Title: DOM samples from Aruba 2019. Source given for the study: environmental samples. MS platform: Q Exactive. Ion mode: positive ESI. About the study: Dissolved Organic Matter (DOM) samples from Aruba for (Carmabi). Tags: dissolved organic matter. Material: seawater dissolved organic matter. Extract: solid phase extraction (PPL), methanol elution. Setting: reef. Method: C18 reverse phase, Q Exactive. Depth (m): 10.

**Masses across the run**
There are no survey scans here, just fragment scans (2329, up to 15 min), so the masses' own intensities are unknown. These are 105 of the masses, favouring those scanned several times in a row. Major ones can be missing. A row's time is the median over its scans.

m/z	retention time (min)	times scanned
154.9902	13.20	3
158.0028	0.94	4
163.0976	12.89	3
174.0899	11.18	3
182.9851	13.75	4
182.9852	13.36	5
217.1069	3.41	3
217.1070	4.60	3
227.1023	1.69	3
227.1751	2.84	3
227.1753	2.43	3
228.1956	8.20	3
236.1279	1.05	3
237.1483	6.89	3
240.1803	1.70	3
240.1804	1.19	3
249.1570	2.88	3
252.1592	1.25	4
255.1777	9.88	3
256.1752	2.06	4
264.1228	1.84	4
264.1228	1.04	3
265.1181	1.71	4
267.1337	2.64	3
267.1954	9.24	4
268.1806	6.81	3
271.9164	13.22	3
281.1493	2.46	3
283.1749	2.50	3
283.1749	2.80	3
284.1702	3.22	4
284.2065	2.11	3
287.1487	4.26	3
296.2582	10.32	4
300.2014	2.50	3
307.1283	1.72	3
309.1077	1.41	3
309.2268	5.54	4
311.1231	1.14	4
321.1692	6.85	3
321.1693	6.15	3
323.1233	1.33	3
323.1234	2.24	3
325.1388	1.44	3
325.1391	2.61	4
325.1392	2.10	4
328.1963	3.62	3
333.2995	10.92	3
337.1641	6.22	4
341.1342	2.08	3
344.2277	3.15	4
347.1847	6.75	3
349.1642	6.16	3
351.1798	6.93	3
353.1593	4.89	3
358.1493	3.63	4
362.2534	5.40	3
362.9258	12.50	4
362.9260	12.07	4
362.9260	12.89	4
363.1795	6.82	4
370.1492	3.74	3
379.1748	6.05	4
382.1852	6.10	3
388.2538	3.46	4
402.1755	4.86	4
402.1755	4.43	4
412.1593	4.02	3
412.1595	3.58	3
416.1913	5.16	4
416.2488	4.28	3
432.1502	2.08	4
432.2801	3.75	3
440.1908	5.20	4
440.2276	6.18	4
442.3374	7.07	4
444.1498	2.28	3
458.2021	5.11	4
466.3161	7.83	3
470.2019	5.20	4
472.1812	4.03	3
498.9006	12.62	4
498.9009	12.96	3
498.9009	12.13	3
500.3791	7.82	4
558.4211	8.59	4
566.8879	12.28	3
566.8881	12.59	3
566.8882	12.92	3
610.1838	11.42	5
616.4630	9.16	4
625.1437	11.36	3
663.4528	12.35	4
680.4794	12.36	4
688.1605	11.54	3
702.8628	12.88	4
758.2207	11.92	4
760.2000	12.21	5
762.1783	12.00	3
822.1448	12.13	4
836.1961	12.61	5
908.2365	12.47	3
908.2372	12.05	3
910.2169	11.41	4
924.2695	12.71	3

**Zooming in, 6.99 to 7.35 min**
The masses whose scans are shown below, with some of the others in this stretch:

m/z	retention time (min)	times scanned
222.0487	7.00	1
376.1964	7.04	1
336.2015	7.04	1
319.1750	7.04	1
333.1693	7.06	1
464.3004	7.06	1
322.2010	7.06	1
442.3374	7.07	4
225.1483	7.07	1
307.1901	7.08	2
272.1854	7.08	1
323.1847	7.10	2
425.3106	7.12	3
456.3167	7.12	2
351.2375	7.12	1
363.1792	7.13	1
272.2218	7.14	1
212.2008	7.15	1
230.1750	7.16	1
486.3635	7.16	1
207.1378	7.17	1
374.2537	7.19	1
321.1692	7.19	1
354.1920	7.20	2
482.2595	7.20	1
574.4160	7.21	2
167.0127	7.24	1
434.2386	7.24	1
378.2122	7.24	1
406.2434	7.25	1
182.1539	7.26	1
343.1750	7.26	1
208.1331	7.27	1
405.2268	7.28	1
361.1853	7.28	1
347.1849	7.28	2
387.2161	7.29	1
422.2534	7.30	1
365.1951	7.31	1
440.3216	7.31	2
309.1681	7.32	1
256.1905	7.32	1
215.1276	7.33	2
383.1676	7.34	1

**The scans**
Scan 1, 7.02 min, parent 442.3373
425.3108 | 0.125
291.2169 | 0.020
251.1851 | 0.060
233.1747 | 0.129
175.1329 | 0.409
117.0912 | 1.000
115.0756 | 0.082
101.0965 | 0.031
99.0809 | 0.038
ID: [M+NH4]+ of C21H44O8, probably PPG (7), CC(O)COC(C)COC(C)COC(C)COC(C)COC(C)COC(C)CO. Class: Organooxygen compounds.
Peaks: 425.3108 C21H45O8+ (NH3 lost); 251.1851 C12H27O5+ (C9H21NO3 lost); 233.1747 C12H25O4+; 175.1329 C9H19O3+; 117.0912 C6H13O2+; 115.0756 C6H11O2+
Candidates for C21H44O8 [M+NH4]+, with the chance of each: PPG (7), CC(O)COC(C)COC(C)COC(C)COC(C)COC(C)COC(C)CO 76%; CC(O)COCC(C)OCC(C)OCC(C)OCC(C)OCC(C)OCC(C)O 4%; none of these 20%

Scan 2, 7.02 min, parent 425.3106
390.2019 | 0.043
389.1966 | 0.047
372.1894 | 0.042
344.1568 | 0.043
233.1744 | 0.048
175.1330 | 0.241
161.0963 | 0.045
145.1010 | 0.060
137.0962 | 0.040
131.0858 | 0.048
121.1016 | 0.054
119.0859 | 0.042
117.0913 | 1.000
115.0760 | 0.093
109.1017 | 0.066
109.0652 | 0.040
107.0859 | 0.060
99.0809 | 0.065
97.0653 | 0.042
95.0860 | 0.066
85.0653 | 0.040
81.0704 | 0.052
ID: Comes out with scan 1, and together they fit one molecule, C21H44O8, as [M+NH4]+ there and [M+H]+ here. Likely PPG (7), CC(O)COC(C)COC(C)COC(C)COC(C)COC(C)COC(C)CO or a close isomer (C21H44O8, [M+H]+). Class: Organooxygen compounds.
Peaks: 233.1744 C12H25O4+ (C9H20O4 lost); 175.1330 C9H19O3+; 161.0963 C11H13O+; 145.1010 C11H13+; 137.0962 C9H13O+; 131.0858 C10H11+; 121.1016 C9H13+; 119.0859 C9H11+; 117.0913 C6H13O2+; 115.0760 C6H11O2+; 109.1017 C8H13+; 109.0652 C7H9O+; 107.0859 C8H11+; 99.0809 C6H11O+; 97.0653 C6H9O+; 95.0860 C7H11+; 85.0653 C5H9O+; 81.0704 C6H9+
Candidates for C21H44O8 [M+H]+, with the chance of each: PPG (7), CC(O)COC(C)COC(C)COC(C)COC(C)COC(C)COC(C)CO 29%; CC(O)COCC(C)OCC(C)OCC(C)OCC(C)OCC(C)OCC(C)O 5%; OCCCOCCCOCCCOCCCOCCCOCCCOCCCO 4%; none of these 62%

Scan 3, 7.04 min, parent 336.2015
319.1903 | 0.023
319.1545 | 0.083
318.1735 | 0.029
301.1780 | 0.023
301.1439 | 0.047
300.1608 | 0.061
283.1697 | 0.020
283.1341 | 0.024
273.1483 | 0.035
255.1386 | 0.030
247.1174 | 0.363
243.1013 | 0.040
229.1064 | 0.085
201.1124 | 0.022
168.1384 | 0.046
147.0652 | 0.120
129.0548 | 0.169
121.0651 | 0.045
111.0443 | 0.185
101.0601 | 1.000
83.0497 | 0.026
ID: Likely formula C15H26O7 ([M+NH4]+, ion C15H30NO7+).
Peaks: 247.1174 C11H19O6+ (C4H11NO lost); 168.1384 C10H18NO+ (C5H12O6 lost); 147.0652 C6H11O4+ (C9H19NO3 lost); 129.0548 C6H9O3+; 121.0651 C8H9O+; 111.0443 C6H7O2+; 101.0601 C5H9O2+
Candidates for C15H26O7 [M+NH4]+, with the chance of each: 5-[6-(4-hydroxybutoxy)-6-oxohexanoyl]oxypentanoic acid, O=C(O)CCCCOC(=O)CCCCC(=O)OCCCCO 20%; none of these 80%

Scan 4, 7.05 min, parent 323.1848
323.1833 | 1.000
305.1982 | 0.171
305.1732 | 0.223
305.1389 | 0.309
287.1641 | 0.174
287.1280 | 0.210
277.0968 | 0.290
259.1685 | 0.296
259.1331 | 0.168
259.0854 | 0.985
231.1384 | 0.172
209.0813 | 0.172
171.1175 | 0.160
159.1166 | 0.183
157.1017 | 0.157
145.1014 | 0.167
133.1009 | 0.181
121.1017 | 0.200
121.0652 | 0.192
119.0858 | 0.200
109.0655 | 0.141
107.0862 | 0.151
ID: Losses from the precursor: 2 H2O to 287.1641, CH2O2 + H2O to 259.1685. Low-mass fragments fit 171.1175 C13H15+, 159.1166 C12H15+, 157.1017 C12H13+, 145.1014 C11H13+, 133.1009 C10H13+, 121.1017 C9H13+, 121.0652 C8H9O+, 119.0858 C9H11+, 109.0655 C7H9O+, 107.0862 C8H11+.

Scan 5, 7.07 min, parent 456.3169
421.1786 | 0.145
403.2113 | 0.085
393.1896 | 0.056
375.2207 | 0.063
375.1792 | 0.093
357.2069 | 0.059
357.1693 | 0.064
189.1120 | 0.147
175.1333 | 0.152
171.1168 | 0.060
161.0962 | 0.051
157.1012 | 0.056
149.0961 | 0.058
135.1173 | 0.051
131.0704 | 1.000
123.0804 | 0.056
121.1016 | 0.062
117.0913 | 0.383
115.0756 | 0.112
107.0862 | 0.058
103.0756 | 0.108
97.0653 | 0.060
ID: Likely formula C21H42O9 ([M+NH4]+, ion C21H46NO9+). This scan alone may not settle the call.
Peaks: 189.1120 C9H17O4+; 175.1333 C9H19O3+; 171.1168 C13H15+; 161.0962 C11H13O+; 157.1012 C12H13+; 149.0961 C10H13O+; 135.1173 C10H15+; 131.0704 C6H11O3+; 123.0804 C8H11O+; 121.1016 C9H13+; 117.0913 C6H13O2+; 115.0756 C6H11O2+; 107.0862 C8H11+; 103.0756 C5H11O2+; 97.0653 C6H9O+
Candidates for C21H42O9 [M+NH4]+, with the chance of each: CC(O)COC(C)COC(C)COC(C)COC(C)COC(C)COC(C)C(=O)O (in silico) 11%; CC(O)COC(C)COC(C)COC(C)COC(C)COC(C)COCCC(=O)O 3%; none of these 86%

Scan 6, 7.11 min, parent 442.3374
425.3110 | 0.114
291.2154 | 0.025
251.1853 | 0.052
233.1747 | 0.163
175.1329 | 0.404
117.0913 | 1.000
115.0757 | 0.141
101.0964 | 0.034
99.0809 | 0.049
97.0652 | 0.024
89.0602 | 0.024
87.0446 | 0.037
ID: [M+NH4]+ of C21H44O8, probably PPG (7), CC(O)COC(C)COC(C)COC(C)COC(C)COC(C)COC(C)CO. Class: Organooxygen compounds.
Peaks: 425.3110 C21H45O8+ (NH3 lost); 251.1853 C12H27O5+ (C9H21NO3 lost); 233.1747 C12H25O4+; 175.1329 C9H19O3+; 117.0913 C6H13O2+; 115.0757 C6H11O2+; 99.0809 C6H11O+
Candidates for C21H44O8 [M+NH4]+, with the chance of each: PPG (7), CC(O)COC(C)COC(C)COC(C)COC(C)COC(C)COC(C)CO 76%; CC(O)COCC(C)OCC(C)OCC(C)OCC(C)OCC(C)OCC(C)O 4%; none of these 20%

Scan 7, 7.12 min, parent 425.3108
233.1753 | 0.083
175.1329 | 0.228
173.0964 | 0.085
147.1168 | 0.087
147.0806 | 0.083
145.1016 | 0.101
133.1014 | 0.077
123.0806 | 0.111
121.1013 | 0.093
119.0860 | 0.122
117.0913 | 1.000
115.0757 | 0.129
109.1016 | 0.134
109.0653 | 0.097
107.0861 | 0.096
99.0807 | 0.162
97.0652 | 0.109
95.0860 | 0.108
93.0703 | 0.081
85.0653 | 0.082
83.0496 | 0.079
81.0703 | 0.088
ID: Elutes with scan 1, and the two masses fit one molecule, C21H44O8, as [M+NH4]+ there and [M+H]+ here. Likely PPG (7), CC(O)COC(C)COC(C)COC(C)COC(C)COC(C)COC(C)CO or a close isomer (C21H44O8, [M+H]+). Class: Organooxygen compounds.
Peaks: 233.1753 C12H25O4+ (C9H20O4 lost); 175.1329 C9H19O3+; 173.0964 C12H13O+; 147.1168 C11H15+; 147.0806 C10H11O+; 145.1016 C11H13+; 133.1014 C10H13+; 123.0806 C8H11O+; 121.1013 C9H13+; 119.0860 C9H11+; 117.0913 C6H13O2+; 115.0757 C6H11O2+; 109.1016 C8H13+; 109.0653 C7H9O+; 107.0861 C8H11+; 99.0807 C6H11O+; 97.0652 C6H9O+; 95.0860 C7H11+; 93.0703 C7H9+; 85.0653 C5H9O+; 83.0496 C5H7O+; 81.0703 C6H9+
Candidates for C21H44O8 [M+H]+, with the chance of each: PPG (7), CC(O)COC(C)COC(C)COC(C)COC(C)COC(C)COC(C)CO 29%; CC(O)COCC(C)OCC(C)OCC(C)OCC(C)OCC(C)OCC(C)O 5%; OCCCOCCCOCCCOCCCOCCCOCCCOCCCO 4%; none of these 62%

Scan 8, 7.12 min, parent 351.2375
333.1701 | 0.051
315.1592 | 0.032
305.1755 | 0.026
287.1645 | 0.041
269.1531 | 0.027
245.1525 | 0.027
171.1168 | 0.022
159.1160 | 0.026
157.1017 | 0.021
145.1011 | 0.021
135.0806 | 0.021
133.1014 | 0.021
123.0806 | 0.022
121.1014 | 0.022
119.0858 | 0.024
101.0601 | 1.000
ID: Formula candidates: C17H35O7+, score 0.44. Low-mass fragments fit 101.0601 C5H9O2+.

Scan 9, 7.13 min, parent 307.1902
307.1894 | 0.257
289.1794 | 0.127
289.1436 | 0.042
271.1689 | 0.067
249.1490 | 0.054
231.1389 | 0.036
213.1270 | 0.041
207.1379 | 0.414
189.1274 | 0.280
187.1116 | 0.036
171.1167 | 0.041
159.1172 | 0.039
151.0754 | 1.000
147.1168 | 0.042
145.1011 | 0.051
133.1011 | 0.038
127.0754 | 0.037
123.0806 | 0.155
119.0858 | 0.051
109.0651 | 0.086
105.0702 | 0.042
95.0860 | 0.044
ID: Composition C18H27O4+; not identified further.
Peaks: 307.1894 C18H27O4+ precursor; 289.1794 C18H25O3+ (H2O lost); 271.1689 C18H23O2+ (2 H2O lost); 249.1490 C15H21O3+ (C3H6O lost); 213.1270 C15H17O+; 207.1379 C13H19O2+ (C5H8O2 lost); 189.1274 C13H17O+ (C5H10O3 lost); 171.1167 C13H15+ (C5H12O4 lost); 151.0754 C9H11O2+ (C9H16O2 lost); 147.1168 C11H15+ (C7H12O4 lost); 145.1011 C11H13+ (C7H14O4 lost); 123.0806 C8H11O+ (C10H16O3 lost); 119.0858 C9H11+ (C9H16O4 lost); 109.0651 C7H9O+ (C11H18O3 lost); 105.0702 C8H9+; 95.0860 C7H11+

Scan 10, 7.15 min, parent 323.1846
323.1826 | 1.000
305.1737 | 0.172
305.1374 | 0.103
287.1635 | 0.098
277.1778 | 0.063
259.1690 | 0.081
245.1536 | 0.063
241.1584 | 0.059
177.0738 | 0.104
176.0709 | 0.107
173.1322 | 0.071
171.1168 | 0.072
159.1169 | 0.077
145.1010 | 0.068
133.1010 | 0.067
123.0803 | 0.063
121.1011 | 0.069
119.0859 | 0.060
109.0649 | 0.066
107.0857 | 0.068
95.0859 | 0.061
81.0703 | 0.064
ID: Losses from the precursor: H2O to 305.1737, 2 H2O to 287.1635, CH2O2 + H2O to 259.1690. Low-mass fragments fit 173.1322 C13H17+, 171.1168 C13H15+, 159.1169 C12H15+, 145.1010 C11H13+, 133.1010 C10H13+, 123.0803 C8H11O+, 121.1011 C9H13+, 119.0859 C9H11+, 109.0649 C7H9O+, 107.0857 C8H11+, 95.0859 C7H11+, 81.0703 C6H9+.

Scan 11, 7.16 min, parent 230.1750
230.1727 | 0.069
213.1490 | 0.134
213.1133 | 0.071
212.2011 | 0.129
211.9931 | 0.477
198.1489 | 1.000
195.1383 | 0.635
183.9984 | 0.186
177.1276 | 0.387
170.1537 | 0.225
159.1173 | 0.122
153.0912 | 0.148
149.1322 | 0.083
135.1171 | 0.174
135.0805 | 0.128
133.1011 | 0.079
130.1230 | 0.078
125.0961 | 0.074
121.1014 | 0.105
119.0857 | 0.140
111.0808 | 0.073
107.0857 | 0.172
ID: Composition C12H24NO3+; not identified further.
Peaks: 230.1727 C12H24NO3+ precursor; 213.1490 C12H21O3+ (NH3 lost); 198.1489 C11H20NO2+ (CH4O lost); 195.1383 C12H19O2+ (H2O + NH3 lost); 177.1276 C12H17O+ (2 H2O + NH3 lost); 170.1537 C10H20NO+ (C2H4O2 lost); 159.1173 C12H15+; 153.0912 C9H13O2+; 149.1322 C11H17+; 135.1171 C10H15+; 135.0805 C9H11O+; 133.1011 C10H13+; 125.0961 C8H13O+ (C4H11NO2 lost); 121.1014 C9H13+; 119.0857 C9H11+; 111.0808 C7H11O+ (C5H13NO2 lost); 107.0857 C8H11+

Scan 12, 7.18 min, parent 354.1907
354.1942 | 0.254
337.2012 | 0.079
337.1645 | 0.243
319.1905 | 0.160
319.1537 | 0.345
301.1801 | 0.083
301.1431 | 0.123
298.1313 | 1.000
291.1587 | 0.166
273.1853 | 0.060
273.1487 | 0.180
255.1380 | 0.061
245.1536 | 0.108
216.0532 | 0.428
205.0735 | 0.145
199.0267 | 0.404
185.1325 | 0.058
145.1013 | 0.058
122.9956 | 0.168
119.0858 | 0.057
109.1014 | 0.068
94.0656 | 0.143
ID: Composition C18H28NO6+; not identified further. This scan alone may not settle the call.

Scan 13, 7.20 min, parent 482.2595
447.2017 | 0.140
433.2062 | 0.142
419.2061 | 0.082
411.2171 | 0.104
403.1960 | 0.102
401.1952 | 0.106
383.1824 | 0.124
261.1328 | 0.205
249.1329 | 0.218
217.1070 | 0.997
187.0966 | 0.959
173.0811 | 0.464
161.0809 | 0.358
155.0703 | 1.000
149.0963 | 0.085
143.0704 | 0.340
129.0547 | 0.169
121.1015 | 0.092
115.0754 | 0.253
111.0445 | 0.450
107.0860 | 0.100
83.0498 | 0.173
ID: Likely formula C21H36O11 ([M+NH4]+, ion C21H40NO11+).
Peaks: 433.2062 C20H33O10+; 403.1960 C19H31O9+; 261.1328 C12H21O6+; 249.1329 C11H21O6+; 217.1070 C10H17O5+; 187.0966 C9H15O4+; 173.0811 C8H13O4+; 161.0809 C7H13O4+; 155.0703 C8H11O3+; 149.0963 C10H13O+; 143.0704 C7H11O3+; 129.0547 C6H9O3+; 121.1015 C9H13+; 115.0754 C6H11O2+; 111.0445 C6H7O2+; 107.0860 C8H11+; 83.0498 C5H7O+

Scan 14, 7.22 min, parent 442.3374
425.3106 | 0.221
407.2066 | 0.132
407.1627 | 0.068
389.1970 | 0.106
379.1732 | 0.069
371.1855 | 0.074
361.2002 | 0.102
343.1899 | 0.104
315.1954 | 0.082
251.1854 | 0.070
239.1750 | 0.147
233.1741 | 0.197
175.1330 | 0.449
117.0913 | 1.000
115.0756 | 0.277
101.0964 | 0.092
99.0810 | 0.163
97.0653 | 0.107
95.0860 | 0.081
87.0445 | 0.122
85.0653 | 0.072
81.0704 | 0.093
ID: Likely PPG (7), CC(O)COC(C)COC(C)COC(C)COC(C)COC(C)COC(C)CO or a close isomer (C21H44O8, [M+NH4]+). Class: Organooxygen compounds.
Peaks: 425.3106 C21H45O8+ (NH3 lost); 251.1854 C12H27O5+ (C9H21NO3 lost); 175.1330 C9H19O3+; 117.0913 C6H13O2+; 115.0756 C6H11O2+; 101.0964 C6H13O+; 99.0810 C6H11O+; 97.0653 C6H9O+; 95.0860 C7H11+; 87.0445 C4H7O2+; 85.0653 C5H9O+; 81.0704 C6H9+
Candidates for C21H44O8 [M+NH4]+, with the chance of each: PPG (7), CC(O)COC(C)COC(C)COC(C)COC(C)COC(C)COC(C)CO 24%; CC(O)COCC(C)OCC(C)OCC(C)OCC(C)OCC(C)OCC(C)O 3%; OCCCOCCCOCCCOCCCOCCCOCCCOCCCO 3%; none of these 70%

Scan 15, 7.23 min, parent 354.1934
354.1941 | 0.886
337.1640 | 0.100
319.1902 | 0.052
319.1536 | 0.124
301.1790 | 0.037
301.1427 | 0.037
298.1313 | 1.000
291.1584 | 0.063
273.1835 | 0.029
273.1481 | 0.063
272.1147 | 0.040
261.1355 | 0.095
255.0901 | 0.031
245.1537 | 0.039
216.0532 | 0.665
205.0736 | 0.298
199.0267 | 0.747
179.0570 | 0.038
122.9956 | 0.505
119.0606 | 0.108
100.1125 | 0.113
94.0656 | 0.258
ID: Formula candidates: C18H29ClN3O2+, score 0.35. Losses from the precursor: C4H8 to 298.1313. Low-mass fragments fit 119.0606 C7H7N2+, 100.1125 C6H14N+, 94.0656 C6H8N+.

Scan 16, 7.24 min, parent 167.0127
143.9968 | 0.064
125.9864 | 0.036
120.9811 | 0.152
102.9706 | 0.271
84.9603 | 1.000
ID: Likely inorganic or metal-containing ion.

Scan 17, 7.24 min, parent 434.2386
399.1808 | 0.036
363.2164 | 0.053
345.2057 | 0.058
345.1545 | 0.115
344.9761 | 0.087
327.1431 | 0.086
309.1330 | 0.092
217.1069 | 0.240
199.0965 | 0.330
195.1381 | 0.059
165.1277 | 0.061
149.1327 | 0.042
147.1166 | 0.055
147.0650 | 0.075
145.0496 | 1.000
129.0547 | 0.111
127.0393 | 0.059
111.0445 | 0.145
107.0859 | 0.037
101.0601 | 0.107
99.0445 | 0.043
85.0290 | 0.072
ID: Likely formula C20H32O9 ([M+NH4]+, ion C20H36NO9+). This scan alone may not settle the call.
Peaks: 345.1545 C16H25O8+ (C4H11NO lost); 217.1069 C10H17O5+; 199.0965 C10H15O4+; 195.1381 C12H19O2+; 165.1277 C11H17O+; 149.1327 C11H17+; 147.1166 C11H15+; 147.0650 C6H11O4+; 145.0496 C6H9O4+; 129.0547 C6H9O3+; 127.0393 C6H7O3+; 111.0445 C6H7O2+; 101.0601 C5H9O2+; 99.0445 C5H7O2+; 85.0290 C4H5O2+

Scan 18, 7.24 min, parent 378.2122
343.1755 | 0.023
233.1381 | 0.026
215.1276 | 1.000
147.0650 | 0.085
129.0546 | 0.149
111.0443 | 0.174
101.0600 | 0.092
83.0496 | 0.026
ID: Likely formula C17H28O8 ([M+NH4]+, ion C17H32NO8+). Class: Carboxylic acids and derivatives.
Peaks: 215.1276 C11H19O4+ (C6H13NO4 lost); 147.0650 C6H11O4+; 129.0546 C6H9O3+; 111.0443 C6H7O2+; 101.0600 C5H9O2+

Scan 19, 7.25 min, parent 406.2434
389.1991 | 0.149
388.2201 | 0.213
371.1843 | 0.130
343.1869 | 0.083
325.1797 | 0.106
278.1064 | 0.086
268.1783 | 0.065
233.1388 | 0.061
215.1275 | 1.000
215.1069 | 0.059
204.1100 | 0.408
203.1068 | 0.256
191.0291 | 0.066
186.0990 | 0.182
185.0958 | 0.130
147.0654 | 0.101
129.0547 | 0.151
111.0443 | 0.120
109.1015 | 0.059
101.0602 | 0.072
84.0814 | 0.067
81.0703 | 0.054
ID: Ion formula probably C19H36NO8+.
Peaks: 233.1388 C11H21O5+ (C8H15NO3 lost); 215.1275 C11H19O4+ (C8H17NO4 lost); 215.1069 C14H15O2+; 203.1068 C13H15O2+; 185.0958 C13H13O+; 147.0654 C6H11O4+; 129.0547 C6H9O3+; 111.0443 C6H7O2+; 109.1015 C8H13+; 101.0602 C5H9O2+; 81.0703 C6H9+

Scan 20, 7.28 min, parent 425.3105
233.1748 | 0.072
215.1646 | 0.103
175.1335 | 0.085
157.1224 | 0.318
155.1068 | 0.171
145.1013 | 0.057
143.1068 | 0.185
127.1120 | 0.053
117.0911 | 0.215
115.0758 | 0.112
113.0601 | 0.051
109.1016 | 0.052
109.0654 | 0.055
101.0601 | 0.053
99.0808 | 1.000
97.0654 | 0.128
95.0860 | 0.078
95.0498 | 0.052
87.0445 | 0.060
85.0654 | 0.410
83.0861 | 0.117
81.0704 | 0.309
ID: This mass peaks at the same time as that of scan 1, and the two masses fit one molecule, C21H44O8, as [M+NH4]+ there and [M+H]+ here. So this ion is probably C21H45O8+.
Peaks: 233.1748 C12H25O4+ (C9H20O4 lost); 215.1646 C12H23O3+; 175.1335 C9H19O3+; 157.1224 C9H17O2+; 155.1068 C9H15O2+; 145.1013 C11H13+; 143.1068 C8H15O2+; 127.1120 C8H15O+; 117.0911 C6H13O2+; 115.0758 C6H11O2+; 113.0601 C6H9O2+; 109.1016 C8H13+; 109.0654 C7H9O+; 101.0601 C5H9O2+; 99.0808 C6H11O+; 97.0654 C6H9O+; 95.0860 C7H11+; 95.0498 C6H7O+; 87.0445 C4H7O2+; 85.0654 C5H9O+; 83.0861 C6H11+; 81.0704 C6H9+

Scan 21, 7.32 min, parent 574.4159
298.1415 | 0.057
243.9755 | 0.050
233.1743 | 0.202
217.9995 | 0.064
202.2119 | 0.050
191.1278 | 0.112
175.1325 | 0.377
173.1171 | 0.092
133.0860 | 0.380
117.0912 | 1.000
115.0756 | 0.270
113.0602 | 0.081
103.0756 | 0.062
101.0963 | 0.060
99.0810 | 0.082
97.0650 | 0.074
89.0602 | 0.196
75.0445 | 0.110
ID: Likely formula C27H56O11 ([M+NH4]+, ion C27H60NO11+). Class: Organooxygen compounds.
Peaks: 233.1743 C12H25O4+; 191.1278 C9H19O4+; 175.1325 C9H19O3+; 173.1171 C9H17O3+; 133.0860 C6H13O3+; 117.0912 C6H13O2+; 115.0756 C6H11O2+; 113.0602 C6H9O2+; 103.0756 C5H11O2+; 101.0963 C6H13O+; 99.0810 C6H11O+; 97.0650 C6H9O+; 89.0602 C4H9O2+; 75.0445 C3H7O2+
Candidates for C27H56O11 [M+NH4]+, with the chance of each: CC(O)COC(C)COC(C)COC(C)COC(C)COC(C)COC(C)COC(C)COC(CO)CO (in silico) 7%; CC(CO)OCC(C)OCC(C)OCC(C)OCC(C)OCC(C)OCC(C)OCCOCCOCCO (in silico) 7%; none of these 86%

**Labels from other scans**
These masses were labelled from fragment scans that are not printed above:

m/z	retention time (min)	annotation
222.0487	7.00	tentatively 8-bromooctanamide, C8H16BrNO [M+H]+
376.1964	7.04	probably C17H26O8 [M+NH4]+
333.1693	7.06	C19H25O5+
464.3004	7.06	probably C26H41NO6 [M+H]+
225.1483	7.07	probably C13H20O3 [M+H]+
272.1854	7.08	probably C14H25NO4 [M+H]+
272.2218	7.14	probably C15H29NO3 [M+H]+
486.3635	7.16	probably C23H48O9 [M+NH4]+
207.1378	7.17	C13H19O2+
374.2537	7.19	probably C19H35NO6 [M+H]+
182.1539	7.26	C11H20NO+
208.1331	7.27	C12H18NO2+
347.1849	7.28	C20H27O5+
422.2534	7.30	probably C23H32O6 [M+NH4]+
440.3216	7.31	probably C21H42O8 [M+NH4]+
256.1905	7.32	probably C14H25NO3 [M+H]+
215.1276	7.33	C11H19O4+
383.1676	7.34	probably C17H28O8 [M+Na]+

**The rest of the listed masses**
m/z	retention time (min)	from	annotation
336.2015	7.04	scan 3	probably C15H26O7 [M+NH4]+
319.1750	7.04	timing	probably [M+H]+ of the molecule that gives 336.2015 (C15H26O7)
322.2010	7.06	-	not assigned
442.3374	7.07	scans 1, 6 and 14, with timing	probably [M+NH4]+ of the molecule that gives 425.3106 (likely PPG (7) or an isomer), usually a lab contaminant
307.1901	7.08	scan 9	C18H27O4+
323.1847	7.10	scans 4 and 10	not assigned
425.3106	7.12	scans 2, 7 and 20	likely PPG (7) or an isomer, C21H44O8 [M+H]+, usually a lab contaminant
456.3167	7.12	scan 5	probably C21H42O9 [M+NH4]+
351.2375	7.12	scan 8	not assigned
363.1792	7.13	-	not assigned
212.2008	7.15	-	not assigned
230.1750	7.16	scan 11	C12H24NO3+
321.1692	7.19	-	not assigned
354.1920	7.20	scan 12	probably C18H28NO6+
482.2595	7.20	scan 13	probably C21H36O11 [M+NH4]+
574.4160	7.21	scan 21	probably C27H56O11 [M+NH4]+
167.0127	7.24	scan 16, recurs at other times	probably an inorganic or metal-containing ion (perhaps background, or a peak's tail)
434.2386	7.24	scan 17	probably C20H32O9 [M+NH4]+
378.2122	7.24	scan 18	probably C17H28O8 [M+NH4]+
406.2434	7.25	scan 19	tentatively C19H36NO8+
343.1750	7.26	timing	probably [M+H-H2O]+ of the molecule that gives 378.2122 (C17H28O8)
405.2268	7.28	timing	probably [M+H]+ of the molecule that gives 422.2534 (C23H32O6)
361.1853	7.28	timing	probably [M+H]+ of the molecule that gives 378.2122 (C17H28O8)
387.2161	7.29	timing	probably [M+H-H2O]+ of the molecule that gives 422.2534 (C23H32O6)
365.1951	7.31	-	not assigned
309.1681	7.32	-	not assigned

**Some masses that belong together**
- At 7.04 min, 2 masses probably come from one molecule, C15H26O7: 336.2015 [M+NH4]+ and 319.1750 [M+H]+.
- At 7.12 min, 2 masses probably come from one molecule, likely PPG (7) or an isomer (C21H44O8), usually a lab contaminant: 425.3106 [M+H]+ and 442.3374 [M+NH4]+.
- At 7.24 min, 3 masses probably come from one molecule, C17H28O8: 378.2122 [M+NH4]+, 361.1853 [M+H]+ and 343.1750 [M+H-H2O]+.
- At 7.30 min, 3 masses probably come from one molecule, C23H32O6: 422.2534 [M+NH4]+, 405.2268 [M+H]+ and 387.2161 [M+H-H2O]+.